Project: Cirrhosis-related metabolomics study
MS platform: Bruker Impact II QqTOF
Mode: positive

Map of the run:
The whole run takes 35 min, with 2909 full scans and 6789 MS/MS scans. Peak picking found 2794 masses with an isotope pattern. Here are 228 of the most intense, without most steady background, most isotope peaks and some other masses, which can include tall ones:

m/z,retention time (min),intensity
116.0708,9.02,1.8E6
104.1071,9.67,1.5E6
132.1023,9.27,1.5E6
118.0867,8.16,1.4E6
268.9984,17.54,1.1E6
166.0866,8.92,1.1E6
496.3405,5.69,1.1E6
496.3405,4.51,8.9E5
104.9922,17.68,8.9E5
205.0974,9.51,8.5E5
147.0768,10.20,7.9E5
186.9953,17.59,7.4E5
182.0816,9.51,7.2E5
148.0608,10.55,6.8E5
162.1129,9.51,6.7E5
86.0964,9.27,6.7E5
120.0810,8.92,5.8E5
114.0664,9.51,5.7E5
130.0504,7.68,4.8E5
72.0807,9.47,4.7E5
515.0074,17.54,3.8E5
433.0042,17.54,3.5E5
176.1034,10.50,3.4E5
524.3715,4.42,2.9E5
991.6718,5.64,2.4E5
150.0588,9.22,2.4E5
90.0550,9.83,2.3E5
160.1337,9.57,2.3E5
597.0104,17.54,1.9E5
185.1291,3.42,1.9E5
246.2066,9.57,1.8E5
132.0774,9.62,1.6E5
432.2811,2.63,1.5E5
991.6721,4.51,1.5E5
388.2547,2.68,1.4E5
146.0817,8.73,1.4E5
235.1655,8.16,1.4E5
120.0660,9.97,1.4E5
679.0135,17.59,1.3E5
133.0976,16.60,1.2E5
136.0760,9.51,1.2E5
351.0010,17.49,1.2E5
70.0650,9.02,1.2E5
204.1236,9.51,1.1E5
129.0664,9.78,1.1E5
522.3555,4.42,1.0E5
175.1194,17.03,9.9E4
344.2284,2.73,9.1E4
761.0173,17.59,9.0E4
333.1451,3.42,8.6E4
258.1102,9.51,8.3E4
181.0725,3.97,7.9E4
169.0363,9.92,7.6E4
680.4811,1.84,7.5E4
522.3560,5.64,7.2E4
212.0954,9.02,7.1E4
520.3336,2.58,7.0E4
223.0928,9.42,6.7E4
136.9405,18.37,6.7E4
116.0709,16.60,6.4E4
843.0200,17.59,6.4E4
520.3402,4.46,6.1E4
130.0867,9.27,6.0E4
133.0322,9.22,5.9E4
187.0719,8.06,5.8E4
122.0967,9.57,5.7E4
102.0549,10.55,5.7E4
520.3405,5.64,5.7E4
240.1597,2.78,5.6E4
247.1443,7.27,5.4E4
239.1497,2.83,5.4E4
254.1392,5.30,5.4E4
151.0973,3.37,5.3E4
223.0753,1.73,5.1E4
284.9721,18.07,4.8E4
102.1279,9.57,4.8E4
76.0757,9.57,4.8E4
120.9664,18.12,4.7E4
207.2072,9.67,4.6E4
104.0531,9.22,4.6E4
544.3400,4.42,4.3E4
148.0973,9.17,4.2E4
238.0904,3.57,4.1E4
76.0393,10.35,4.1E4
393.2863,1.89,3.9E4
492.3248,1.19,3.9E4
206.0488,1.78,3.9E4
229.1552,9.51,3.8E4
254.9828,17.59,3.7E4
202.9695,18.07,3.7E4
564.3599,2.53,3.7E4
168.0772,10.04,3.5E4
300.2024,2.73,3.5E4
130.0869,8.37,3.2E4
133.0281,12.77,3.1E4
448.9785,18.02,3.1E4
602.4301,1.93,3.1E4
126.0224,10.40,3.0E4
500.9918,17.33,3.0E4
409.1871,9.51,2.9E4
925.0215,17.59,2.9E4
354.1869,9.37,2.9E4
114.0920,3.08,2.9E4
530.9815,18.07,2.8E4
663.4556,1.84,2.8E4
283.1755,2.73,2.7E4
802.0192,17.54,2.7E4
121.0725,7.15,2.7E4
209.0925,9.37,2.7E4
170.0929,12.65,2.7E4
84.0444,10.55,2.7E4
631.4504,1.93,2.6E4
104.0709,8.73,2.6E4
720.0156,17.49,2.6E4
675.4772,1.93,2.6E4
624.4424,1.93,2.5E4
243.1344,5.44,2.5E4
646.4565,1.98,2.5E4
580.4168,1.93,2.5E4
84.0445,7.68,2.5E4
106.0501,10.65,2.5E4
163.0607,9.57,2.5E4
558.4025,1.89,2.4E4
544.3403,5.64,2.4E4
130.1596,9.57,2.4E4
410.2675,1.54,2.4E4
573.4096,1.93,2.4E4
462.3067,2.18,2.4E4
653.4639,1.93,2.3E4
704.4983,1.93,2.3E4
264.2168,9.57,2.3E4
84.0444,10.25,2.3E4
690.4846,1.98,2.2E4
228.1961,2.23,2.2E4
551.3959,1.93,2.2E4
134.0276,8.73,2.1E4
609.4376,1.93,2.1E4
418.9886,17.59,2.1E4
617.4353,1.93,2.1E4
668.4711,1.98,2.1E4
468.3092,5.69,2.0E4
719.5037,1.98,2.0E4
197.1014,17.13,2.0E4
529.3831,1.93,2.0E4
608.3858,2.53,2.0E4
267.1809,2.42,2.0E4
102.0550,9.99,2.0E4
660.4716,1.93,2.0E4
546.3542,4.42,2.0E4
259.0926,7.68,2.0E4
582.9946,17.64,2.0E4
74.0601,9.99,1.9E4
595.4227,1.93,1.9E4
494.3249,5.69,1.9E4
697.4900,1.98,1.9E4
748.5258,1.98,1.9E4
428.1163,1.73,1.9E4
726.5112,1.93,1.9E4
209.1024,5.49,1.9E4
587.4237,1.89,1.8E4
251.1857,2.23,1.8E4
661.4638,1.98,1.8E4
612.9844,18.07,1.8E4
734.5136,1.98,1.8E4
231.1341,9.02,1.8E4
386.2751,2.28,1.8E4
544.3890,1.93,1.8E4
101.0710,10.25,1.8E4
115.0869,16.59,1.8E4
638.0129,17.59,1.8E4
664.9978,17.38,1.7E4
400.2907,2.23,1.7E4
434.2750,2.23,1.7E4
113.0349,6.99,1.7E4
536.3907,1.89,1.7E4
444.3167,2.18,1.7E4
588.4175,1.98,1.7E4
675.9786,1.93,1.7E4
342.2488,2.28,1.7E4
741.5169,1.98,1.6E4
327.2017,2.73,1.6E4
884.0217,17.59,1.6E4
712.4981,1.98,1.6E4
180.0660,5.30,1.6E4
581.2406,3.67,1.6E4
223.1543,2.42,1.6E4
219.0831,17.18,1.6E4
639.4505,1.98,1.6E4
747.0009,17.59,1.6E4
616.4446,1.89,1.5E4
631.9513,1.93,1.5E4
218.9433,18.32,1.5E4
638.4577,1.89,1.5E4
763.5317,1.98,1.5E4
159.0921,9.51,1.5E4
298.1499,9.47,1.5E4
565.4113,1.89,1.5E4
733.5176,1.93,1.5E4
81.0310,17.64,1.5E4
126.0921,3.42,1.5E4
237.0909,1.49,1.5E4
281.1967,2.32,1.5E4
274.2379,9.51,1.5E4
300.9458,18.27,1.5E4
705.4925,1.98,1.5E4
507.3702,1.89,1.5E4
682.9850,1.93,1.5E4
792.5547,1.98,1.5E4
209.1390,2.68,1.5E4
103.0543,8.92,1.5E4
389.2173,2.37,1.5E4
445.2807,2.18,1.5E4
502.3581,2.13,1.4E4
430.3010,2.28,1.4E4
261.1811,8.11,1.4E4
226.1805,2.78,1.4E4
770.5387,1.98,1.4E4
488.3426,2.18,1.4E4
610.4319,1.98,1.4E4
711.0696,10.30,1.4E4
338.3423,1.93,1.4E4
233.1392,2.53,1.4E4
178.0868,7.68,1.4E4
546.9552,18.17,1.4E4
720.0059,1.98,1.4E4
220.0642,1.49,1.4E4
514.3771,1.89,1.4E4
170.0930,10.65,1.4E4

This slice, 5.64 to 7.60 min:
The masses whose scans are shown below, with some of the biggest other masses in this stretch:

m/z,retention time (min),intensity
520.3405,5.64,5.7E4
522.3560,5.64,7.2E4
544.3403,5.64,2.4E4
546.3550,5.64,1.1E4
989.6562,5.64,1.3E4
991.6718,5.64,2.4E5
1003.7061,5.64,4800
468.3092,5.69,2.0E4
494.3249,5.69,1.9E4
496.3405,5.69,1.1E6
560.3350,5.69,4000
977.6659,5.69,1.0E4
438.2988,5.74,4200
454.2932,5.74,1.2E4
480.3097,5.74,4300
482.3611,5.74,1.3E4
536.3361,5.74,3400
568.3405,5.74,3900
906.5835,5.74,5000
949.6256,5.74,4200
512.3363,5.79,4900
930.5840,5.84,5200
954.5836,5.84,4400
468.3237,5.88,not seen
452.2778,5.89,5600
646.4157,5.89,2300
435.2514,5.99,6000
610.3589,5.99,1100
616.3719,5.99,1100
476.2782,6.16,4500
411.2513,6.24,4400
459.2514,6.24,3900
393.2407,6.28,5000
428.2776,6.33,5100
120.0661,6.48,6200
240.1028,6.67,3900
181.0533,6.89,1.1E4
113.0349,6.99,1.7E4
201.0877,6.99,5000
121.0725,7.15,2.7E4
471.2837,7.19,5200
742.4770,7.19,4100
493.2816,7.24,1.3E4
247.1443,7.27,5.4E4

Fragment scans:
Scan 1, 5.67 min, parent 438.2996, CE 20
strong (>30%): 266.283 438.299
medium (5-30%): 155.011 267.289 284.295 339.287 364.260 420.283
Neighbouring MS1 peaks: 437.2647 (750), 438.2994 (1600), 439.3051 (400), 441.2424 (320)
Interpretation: Tentative: LPE O-16:1 (C21H44NO6P, [M+H]+). Class: ether lysophosphatidylethanolamine.
Peak formulas, by exact mass:
- 266.283 = C18H36N+ (C3H9O6P lost)
- 284.295 = C18H38NO+ (C3H7O5P lost)
- 364.260 = C18H39NO4P+ (C3H6O2 lost)
- 420.283 = C21H43NO5P+ (H2O lost)
- 438.299 = C21H45NO6P+ (precursor)

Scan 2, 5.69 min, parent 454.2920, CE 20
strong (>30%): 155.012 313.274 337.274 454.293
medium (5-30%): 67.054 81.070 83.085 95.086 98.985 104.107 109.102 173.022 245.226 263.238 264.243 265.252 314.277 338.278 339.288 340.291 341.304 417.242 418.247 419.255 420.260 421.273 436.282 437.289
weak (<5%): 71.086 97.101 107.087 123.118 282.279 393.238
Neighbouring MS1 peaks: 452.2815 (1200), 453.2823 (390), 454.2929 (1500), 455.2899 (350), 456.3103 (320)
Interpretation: lysophosphatidylethanolamine; LPE 16:0; C21H44NO7P; [M+H]+.
Peak formulas, by exact mass:
- 67.054 = C5H7+
- 71.086 = C5H11+
- 81.070 = C6H9+
- 83.085 = C6H11+
- 95.086 = C7H11+
- 97.101 = C7H13+
- 98.985 = H4O4P+
- 107.087 = C8H11+
- 109.102 = C8H13+
- 123.118 = C9H15+
- 245.226 = C18H29+
- 263.238 = C18H31O+
- 265.252 = C18H33O+
- 282.279 = C18H36NO+ (C3H9O6P lost)
- 313.274 = C19H37O3+ (C2H8NO4P lost)
- 393.238 = C19H38O6P+ (C2H7NO lost)
- 419.255 = C21H40O6P+ (H2O + NH3 lost)
- 436.282 = C21H43NO6P+ (H2O lost)
- 454.293 = C21H45NO7P+ (precursor)

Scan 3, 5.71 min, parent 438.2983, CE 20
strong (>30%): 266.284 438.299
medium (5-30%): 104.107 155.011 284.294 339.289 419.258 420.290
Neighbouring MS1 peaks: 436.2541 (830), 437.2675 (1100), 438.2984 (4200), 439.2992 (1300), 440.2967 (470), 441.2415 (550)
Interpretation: Likely the lipid LPE O-16:1 (C21H44NO6P, [M+H]+).
Peak formulas, by exact mass:
- 104.107 = C5H14NO+
- 266.284 = C18H36N+ (C3H9O6P lost)
- 284.294 = C18H38NO+ (C3H7O5P lost)
- 339.289 = C21H39O3+
- 420.290 = C21H43NO5P+ (H2O lost)
- 438.299 = C21H45NO6P+ (precursor)

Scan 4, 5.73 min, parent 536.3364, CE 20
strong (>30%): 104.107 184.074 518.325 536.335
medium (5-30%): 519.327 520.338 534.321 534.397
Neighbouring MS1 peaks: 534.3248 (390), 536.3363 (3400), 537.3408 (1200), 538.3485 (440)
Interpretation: Ion C26H51NO8P+, likely [M+H]+ of C26H50NO8P; structure open. Likely class: Glycerophospholipids.
Peak formulas, by exact mass:
- 104.107 = C5H14NO+
- 184.074 = C5H15NO4P+
- 518.325 = C26H49NO7P+ (H2O lost)
- 536.335 = C26H51NO8P+ (precursor)

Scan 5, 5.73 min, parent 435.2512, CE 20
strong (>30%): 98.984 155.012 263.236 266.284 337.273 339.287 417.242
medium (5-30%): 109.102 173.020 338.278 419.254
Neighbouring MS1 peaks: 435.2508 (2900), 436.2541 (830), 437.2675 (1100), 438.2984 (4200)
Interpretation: Tentatively the lipid LPA 18:2 (C21H39O7P, [M+H]+).
Peak formulas, by exact mass:
- 98.984 = H4O4P+
- 109.102 = C8H13+
- 173.020 = C3H10O6P+
- 263.236 = C18H31O+ (C3H9O6P lost)
- 337.273 = C21H37O3+ (H3PO4 lost)
- 339.287 = C21H39O3+ (HO4P lost)
- 417.242 = C21H38O6P+ (H2O lost)

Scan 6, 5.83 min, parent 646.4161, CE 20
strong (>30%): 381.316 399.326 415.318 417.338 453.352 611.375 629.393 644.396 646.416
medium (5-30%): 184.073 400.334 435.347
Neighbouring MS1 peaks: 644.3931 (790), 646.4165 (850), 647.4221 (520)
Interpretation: Tentative composition C33H60NO11+.

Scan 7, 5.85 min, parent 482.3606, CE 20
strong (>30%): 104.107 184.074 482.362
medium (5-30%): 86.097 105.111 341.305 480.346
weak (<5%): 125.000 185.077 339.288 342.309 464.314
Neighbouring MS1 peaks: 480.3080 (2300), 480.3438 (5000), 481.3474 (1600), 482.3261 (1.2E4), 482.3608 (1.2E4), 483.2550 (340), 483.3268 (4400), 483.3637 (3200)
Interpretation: C24H52NO6P, [M+H]+: LPC O-16:0 or an isomer (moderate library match). Branching and the place of the chain on the backbone are not determined. Compound class: ether lysophosphatidylcholine.
Peak formulas, by exact mass:
- 104.107 = C5H14NO+
- 125.000 = C2H6O4P+
- 482.362 = C24H53NO6P+ (precursor)

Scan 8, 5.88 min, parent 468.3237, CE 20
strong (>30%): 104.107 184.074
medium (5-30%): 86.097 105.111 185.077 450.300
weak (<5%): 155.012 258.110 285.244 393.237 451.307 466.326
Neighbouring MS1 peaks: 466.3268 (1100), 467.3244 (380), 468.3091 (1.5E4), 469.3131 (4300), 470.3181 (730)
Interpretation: Tentative composition C23H51NO4PS+. A better scan would help confirm this.
Possible structures (probability):
- CCCCCCCCCCCCCCCCSCCOP(=O)([O-])OCC[N+](C)(C)C as [M+H]+, p=11%
- CCCCCCCCCCCCCCCSCCCOP(=O)(O)OCC[N+](C)(C)C as [M+H]+, p=3%
- none of these, p=86%
Peak formulas, by exact mass:
- 86.097 = C5H12N+
- 104.107 = C5H14NO+
- 184.074 = C5H15NO4P+

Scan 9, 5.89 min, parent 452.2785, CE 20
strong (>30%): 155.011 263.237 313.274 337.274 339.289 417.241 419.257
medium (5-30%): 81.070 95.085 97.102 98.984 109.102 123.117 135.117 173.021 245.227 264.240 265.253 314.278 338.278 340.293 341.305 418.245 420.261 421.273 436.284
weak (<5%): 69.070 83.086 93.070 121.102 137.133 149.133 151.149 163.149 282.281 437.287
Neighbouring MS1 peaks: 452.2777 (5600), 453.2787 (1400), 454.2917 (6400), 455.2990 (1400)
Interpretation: Appears at about the same time as scan 5, and together they fit one molecule, C21H39O7P, as [M+H]+ there and [M+NH4]+ here. That would make the ion C21H43NO7P+.
Peak formulas, by exact mass:
- 81.070 = C6H9+
- 83.086 = C6H11+
- 93.070 = C7H9+
- 95.085 = C7H11+
- 97.102 = C7H13+
- 98.984 = H4O4P+
- 109.102 = C8H13+
- 121.102 = C9H13+
- 123.117 = C9H15+
- 135.117 = C10H15+
- 155.011 = C3H8O5P+
- 163.149 = C12H19+
- 173.021 = C3H10O6P+
- 245.227 = C18H29+
- 263.237 = C18H31O+
- 265.253 = C18H33O+ (C3H10NO6P lost)
- 313.274 = C19H37O3+ (C2H6NO4P lost)
- 417.241 = C21H38O6P+ (H2O + NH3 lost)

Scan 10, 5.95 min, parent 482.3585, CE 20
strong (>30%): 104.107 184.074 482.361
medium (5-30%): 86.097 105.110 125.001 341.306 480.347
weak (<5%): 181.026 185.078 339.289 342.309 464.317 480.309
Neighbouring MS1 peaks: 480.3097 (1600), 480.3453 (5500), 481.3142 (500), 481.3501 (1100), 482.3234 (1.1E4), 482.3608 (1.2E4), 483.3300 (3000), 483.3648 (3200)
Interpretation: Tentative: LPC O-16:0 (C24H52NO6P, [M+H]+). Class: ether lysophosphatidylcholine.
Peak formulas, by exact mass:
- 86.097 = C5H12N+
- 104.107 = C5H14NO+
- 125.001 = C2H6O4P+
- 184.074 = C5H15NO4P+
- 482.361 = C24H53NO6P+ (precursor)

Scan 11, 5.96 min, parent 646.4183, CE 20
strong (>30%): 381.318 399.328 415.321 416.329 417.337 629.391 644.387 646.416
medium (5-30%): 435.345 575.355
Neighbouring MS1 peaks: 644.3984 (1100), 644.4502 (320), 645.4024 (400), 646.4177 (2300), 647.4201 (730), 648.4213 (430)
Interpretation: Tentative composition C33H60NO11+.

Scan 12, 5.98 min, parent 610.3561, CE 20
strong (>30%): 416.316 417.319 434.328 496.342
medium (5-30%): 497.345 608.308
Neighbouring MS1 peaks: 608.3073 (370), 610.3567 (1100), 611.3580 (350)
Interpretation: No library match. Formula candidates: C30H53NNaO10+ 0.17. Neutral losses: C6H8O6 to 434.328.

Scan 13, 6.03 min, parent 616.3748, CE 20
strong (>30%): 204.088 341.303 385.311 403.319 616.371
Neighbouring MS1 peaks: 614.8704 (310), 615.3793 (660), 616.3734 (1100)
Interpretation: Tentative composition C32H55O11+. What was isolated is the M+1 isotope of that ion.

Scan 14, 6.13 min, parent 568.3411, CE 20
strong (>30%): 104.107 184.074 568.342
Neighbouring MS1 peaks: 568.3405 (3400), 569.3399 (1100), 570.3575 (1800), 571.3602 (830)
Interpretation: Ion C30H51NO7P+, likely [M+H]+ of C30H50NO7P; structure open. Likely class: Glycerophospholipids.
Peak formulas, by exact mass:
- 104.107 = C5H14NO+
- 184.074 = C5H15NO4P+
- 568.342 = C30H51NO7P+ (precursor)

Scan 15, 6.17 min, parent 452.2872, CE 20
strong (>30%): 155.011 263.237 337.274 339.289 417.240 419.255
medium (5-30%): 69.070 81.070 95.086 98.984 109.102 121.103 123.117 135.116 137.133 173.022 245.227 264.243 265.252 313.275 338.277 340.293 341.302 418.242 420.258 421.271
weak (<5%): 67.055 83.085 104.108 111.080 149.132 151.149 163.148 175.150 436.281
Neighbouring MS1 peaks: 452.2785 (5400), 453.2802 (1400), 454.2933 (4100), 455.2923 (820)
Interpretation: This mass peaks at the same time as that of scan 5, and the two masses fit one molecule, C21H39O7P, as [M+H]+ there and [M+NH4]+ here. From this scan alone: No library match. No formula scored well. Low-mass fragments fit 121.103 C9H13+, 69.070 C5H9+.

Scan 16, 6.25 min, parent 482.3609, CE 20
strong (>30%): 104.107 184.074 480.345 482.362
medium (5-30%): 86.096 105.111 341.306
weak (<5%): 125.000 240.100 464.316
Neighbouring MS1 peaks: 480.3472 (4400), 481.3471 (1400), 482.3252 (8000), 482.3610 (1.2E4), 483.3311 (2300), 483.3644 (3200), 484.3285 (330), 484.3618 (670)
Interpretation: [M+H]+ of C24H52NO6P. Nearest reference: LPC O-16:0; the fit is partial. Belongs to ether lysophosphatidylcholine.
Peak formulas, by exact mass:
- 86.096 = C5H12N+
- 104.107 = C5H14NO+
- 125.000 = C2H6O4P+
- 184.074 = C5H15NO4P+
- 482.362 = C24H53NO6P+ (precursor)

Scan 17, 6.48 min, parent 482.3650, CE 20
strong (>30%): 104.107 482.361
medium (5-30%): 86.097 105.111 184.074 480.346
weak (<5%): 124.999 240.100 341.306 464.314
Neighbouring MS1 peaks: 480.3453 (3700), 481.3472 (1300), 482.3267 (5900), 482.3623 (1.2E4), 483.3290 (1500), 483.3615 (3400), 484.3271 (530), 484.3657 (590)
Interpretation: C24H52NO6P, seen as [M+H]+: LPC O-16:0. Compound class: ether lysophosphatidylcholine.
Peak formulas, by exact mass:
- 86.097 = C5H12N+
- 104.107 = C5H14NO+
- 124.999 = C2H6O4P+
- 184.074 = C5H15NO4P+
- 482.361 = C24H53NO6P+ (precursor)

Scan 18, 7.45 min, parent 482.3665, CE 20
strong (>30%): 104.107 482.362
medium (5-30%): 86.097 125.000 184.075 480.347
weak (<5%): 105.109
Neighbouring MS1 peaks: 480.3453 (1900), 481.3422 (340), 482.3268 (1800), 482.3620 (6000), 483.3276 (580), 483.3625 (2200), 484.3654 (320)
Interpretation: Likely the lipid LPC O-16:0 (C24H52NO6P, [M+H]+).
Peak formulas, by exact mass:
- 86.097 = C5H12N+
- 104.107 = C5H14NO+
- 125.000 = C2H6O4P+
- 482.362 = C24H53NO6P+ (precursor)

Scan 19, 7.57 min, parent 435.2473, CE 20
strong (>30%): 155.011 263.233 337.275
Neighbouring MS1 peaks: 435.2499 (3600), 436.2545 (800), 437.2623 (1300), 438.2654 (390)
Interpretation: Tentative composition C21H40O7P+. Likely class: Glycerophospholipids.
Peak formulas, by exact mass:
- 337.275 = C21H37O3+ (H3PO4 lost)

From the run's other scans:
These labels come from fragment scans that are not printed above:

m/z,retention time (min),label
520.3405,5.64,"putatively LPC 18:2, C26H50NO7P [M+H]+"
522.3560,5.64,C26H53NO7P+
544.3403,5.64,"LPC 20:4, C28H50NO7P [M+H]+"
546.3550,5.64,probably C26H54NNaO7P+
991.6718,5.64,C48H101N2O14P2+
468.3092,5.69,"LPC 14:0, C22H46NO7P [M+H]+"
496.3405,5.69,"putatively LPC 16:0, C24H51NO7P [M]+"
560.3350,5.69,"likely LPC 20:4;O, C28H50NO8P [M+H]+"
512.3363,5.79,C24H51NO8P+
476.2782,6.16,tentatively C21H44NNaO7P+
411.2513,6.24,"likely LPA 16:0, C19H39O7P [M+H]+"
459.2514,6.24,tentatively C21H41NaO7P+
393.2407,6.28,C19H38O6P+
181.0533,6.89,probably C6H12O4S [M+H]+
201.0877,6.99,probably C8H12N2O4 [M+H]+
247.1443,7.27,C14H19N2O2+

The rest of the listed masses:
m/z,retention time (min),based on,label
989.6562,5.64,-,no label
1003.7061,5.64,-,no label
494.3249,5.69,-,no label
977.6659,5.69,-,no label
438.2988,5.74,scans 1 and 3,"likely LPE O-16:1, C21H44NO6P [M+H]+"
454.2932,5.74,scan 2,"LPE 16:0, C21H44NO7P [M+H]+"
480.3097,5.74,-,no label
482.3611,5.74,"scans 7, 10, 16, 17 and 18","putatively LPC O-16:0, C24H52NO6P [M+H]+"
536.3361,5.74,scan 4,probably C26H50NO8P [M+H]+
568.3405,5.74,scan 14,probably C30H50NO7P [M+H]+
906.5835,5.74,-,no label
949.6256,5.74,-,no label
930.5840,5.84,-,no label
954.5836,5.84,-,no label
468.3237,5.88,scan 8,"tentatively C23H51NO4PS+ (not in the survey scan, so doubtful)"
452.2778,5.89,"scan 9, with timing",probably [M+NH4]+ of the molecule that gives 435.2514 (tentatively LPA 18:2)
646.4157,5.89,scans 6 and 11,tentatively C33H60NO11+
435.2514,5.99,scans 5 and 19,"tentatively LPA 18:2, C21H39O7P [M+H]+"
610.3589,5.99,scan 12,no label
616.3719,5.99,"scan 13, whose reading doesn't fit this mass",no label
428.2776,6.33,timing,probably [M+NH4]+ of the molecule that gives 411.2513 (likely LPA 16:0)
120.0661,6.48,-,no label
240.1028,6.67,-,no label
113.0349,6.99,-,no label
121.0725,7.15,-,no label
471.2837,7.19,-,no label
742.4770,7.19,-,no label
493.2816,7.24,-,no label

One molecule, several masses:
- At 5.99 min, 2 masses probably come from one molecule, tentatively LPA 18:2 (C21H39O7P): 435.2514 [M+H]+ and 452.2778 [M+NH4]+.
- At 6.24 min, 2 masses probably come from one molecule, likely LPA 16:0 (C19H39O7P): 411.2513 [M+H]+ and 428.2776 [M+NH4]+.